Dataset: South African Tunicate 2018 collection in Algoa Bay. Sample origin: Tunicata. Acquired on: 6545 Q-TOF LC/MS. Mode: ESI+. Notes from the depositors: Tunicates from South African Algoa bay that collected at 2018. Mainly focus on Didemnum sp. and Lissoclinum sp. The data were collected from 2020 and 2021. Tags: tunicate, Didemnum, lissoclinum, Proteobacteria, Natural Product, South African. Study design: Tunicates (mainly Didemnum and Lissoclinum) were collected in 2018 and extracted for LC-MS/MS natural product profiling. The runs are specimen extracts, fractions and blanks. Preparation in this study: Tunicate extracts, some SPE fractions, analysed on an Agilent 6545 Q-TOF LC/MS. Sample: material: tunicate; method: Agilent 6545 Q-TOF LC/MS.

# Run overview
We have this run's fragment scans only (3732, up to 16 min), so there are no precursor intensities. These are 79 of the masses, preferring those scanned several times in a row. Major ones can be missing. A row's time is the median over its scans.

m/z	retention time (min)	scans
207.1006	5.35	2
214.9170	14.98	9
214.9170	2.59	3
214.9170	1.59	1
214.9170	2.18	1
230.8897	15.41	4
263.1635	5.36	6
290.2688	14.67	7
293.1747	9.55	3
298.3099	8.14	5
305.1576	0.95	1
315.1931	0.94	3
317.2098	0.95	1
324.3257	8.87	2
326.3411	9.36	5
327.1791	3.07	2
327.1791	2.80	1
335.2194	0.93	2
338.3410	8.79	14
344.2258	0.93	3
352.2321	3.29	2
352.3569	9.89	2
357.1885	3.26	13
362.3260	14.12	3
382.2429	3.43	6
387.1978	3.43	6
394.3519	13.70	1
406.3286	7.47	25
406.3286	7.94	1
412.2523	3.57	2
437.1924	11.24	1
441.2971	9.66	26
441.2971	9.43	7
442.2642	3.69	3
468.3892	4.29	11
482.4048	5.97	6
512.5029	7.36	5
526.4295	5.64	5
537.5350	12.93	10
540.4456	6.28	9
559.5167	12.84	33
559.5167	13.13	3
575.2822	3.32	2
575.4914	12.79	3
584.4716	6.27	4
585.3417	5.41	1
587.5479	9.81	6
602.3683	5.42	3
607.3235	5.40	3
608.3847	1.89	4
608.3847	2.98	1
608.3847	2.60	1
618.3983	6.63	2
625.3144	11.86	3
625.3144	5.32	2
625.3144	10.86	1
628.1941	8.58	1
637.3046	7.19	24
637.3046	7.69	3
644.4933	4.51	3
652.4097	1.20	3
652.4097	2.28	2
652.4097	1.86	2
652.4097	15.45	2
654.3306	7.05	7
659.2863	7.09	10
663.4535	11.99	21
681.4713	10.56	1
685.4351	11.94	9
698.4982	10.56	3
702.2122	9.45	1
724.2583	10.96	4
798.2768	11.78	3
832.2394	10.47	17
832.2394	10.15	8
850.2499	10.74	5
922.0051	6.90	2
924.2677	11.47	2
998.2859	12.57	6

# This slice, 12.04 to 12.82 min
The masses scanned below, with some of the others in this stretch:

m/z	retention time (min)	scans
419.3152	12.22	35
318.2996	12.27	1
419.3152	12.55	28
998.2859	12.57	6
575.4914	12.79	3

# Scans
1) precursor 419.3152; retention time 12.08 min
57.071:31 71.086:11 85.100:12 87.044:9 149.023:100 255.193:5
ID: Ion C26H43O4+; neutral C26H42O4, RDBE 6; structure open.
Peak assignments:
57.071 = C4H9+
71.086 = C5H11+
85.100 = C6H13+
87.044 = C4H7O2+
149.023 = C8H5O3+

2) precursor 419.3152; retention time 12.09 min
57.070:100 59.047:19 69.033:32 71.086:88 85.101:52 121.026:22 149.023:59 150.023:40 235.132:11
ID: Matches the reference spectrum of Diisononyl phthalate. Formula C26H42O4, ion [M+H]+, structure CC(C)CCCCCCOC(=O)c1ccccc1C(=O)OCCCCCCC(C)C. Could also be Maxacalcitol (C=C1C(=CC=C2CCCC3(C)C2CCC3C(C)OCCC(C)(C)O)CC(O)CC1O). Compound class: Benzene and substituted derivatives.
Peak assignments:
57.070 = C4H9+
71.086 = C5H11+
85.101 = C6H13+
149.023 = C8H5O3+

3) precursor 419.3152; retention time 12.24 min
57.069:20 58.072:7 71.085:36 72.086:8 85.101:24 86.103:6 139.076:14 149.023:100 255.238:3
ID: C26H43O4+ fits the precursor's mass; [M+H]+ of C26H42O4. Structure not assigned.
Peak assignments:
57.069 = C4H9+
71.085 = C5H11+
85.101 = C6H13+
139.076 = C8H11O2+
149.023 = C8H5O3+

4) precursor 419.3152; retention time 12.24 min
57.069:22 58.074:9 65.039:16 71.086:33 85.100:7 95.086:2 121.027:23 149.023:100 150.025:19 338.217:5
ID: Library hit: Diisononyl phthalate; C26H42O4; [M+H]+; CC(C)CCCCCCOC(=O)c1ccccc1C(=O)OCCCCCCC(C)C. No standard was run, so an isomer is possible. Belongs to Benzene and substituted derivatives.
Peak assignments:
57.069 = C4H9+
65.039 = C5H5+
71.086 = C5H11+
149.023 = C8H5O3+

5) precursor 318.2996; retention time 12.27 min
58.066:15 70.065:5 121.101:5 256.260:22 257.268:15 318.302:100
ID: Best ion formula, uncertain: C18H40NO3+.

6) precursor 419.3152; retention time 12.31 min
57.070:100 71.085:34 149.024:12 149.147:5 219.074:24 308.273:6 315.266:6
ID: Likely formula C26H42O4 ([M+H]+, ion C26H43O4+). (p = 0.92). Class: Benzene and substituted derivatives.
Peak assignments:
57.070 = C4H9+
71.085 = C5H11+
149.024 = C8H5O3+

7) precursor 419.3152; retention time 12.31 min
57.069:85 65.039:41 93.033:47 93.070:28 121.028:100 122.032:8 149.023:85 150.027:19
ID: [M+H]+, C26H42O4, CC(C)CCCCCCOC(=O)c1ccccc1C(=O)OCCCCCCC(C)C, Diisononyl phthalate [level 2] A positional isomer or stereoisomer could give the same spectrum. (Benzene and substituted derivatives).
Peak assignments:
57.069 = C4H9+
65.039 = C5H5+
93.033 = C6H5O+
121.028 = C7H5O2+
149.023 = C8H5O3+

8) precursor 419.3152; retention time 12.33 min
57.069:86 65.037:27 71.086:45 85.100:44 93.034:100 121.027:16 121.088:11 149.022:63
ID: Neutral formula C26H42O4 ([M+H]+); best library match Diisononyl phthalate, SMILES CC(C)CCCCCCOC(=O)c1ccccc1C(=O)OCCCCCCC(C)C. A positional isomer or stereoisomer could give the same spectrum. Class: Benzenoids / Benzene and substituted derivatives.
Peak assignments:
57.069 = C4H9+
71.086 = C5H11+
93.034 = C6H5O+
121.027 = C7H5O2+

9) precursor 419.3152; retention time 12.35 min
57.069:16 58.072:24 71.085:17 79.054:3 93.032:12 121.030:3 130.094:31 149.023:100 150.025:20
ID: Likely formula C26H42O4 ([M+H]+, ion C26H43O4+). (p = 0.95). Class: Benzene and substituted derivatives.
Peak assignments:
71.085 = C5H11+
149.023 = C8H5O3+
Chance of each structure for C26H42O4 [M+H]+:
Diisononyl phthalate, CC(C)CCCCCCOC(=O)c1ccccc1C(=O)OCCCCCCC(C)C, p=0.26
Octyl decyl phthalate, CCCCCCCCCCOC(=O)c1ccccc1C(=O)OCCCCCCCC, p=0.06
Dinonyl phthalate, CCCCCCCCCOC(=O)c1ccccc1C(=O)OCCCCCCCCC, p=0.04
something else, p=0.64

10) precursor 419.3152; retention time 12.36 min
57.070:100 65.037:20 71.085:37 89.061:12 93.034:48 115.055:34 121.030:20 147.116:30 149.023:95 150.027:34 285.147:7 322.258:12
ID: C26H42O4, [M+H]+: Diisononyl phthalate or an isomer (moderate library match). CC(C)CCCCCCOC(=O)c1ccccc1C(=O)OCCCCCCC(C)C. Belongs to Benzenoids > Benzene and substituted derivatives.
Peak assignments:
57.070 = C4H9+
71.085 = C5H11+
93.034 = C6H5O+
149.023 = C8H5O3+

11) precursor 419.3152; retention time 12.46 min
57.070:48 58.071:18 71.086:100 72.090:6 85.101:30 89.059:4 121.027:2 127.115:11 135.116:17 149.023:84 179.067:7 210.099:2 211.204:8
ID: C26H42O4, seen as [M+H]+. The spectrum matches Diisononyl phthalate, CC(C)CCCCCCOC(=O)c1ccccc1C(=O)OCCCCCCC(C)C (MSI level 2). Stereochemistry is not determined. Compound class: Benzenoids > Benzene and substituted derivatives.
Peak assignments:
57.070 = C4H9+
71.086 = C5H11+
85.101 = C6H13+
149.023 = C8H5O3+

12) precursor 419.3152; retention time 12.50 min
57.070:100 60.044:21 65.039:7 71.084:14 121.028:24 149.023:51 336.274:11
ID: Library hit: Diisononyl phthalate; C26H42O4; [M+H]+; CC(C)CCCCCCOC(=O)c1ccccc1C(=O)OCCCCCCC(C)C. Isomers are not excluded. Class: Benzene and substituted derivatives.
Peak assignments:
57.070 = C4H9+
65.039 = C5H5+
121.028 = C7H5O2+
149.023 = C8H5O3+

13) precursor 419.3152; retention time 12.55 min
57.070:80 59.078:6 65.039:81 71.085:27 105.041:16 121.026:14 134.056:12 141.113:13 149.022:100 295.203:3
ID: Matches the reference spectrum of Diisononyl phthalate. Formula C26H42O4, ion [M+H]+, structure CC(C)CCCCCCOC(=O)c1ccccc1C(=O)OCCCCCCC(C)C. Isomers are not excluded. Class: Benzenoids / Benzene and substituted derivatives.
Peak assignments:
57.070 = C4H9+
65.039 = C5H5+
71.085 = C5H11+

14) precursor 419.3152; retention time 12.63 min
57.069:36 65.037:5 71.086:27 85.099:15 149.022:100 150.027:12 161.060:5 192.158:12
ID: Level 2: Diisononyl phthalate | C26H42O4 | [M+H]+ | CC(C)CCCCCCOC(=O)c1ccccc1C(=O)OCCCCCCC(C)C Could also be Maxacalcitol (C=C1C(=CC=C2CCCC3(C)C2CCC3C(C)OCCC(C)(C)O)CC(O)CC1O). Class: Benzene and substituted derivatives.
Peak assignments:
57.069 = C4H9+
71.086 = C5H11+

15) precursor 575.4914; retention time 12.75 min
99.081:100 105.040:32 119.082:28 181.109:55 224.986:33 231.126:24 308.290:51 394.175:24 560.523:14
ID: Likely formula C34H68N2O2 ([M+K]+, ion C34H68KN2O2+). Another ion of the same compound would help confirm this. (p = 0.90).
Peak assignments:
99.081 = C6H11O+
119.082 = C4H11N2O2+
181.109 = C8H18KN2+
231.126 = C12H20KN2+

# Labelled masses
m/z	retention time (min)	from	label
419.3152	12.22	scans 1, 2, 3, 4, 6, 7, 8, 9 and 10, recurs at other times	putatively Diisononyl phthalate or an isomer, C26H42O4 [M+H]+, usually a lab contaminant (perhaps background, or a peak's tail)
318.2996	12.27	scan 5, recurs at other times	tentatively C18H40NO3+ (perhaps background, or a peak's tail)
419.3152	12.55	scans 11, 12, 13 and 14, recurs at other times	putatively Diisononyl phthalate or an isomer, C26H42O4 [M+H]+, usually a lab contaminant (perhaps background, or a peak's tail)
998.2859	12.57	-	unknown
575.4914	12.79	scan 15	probably C34H68N2O2 [M+K]+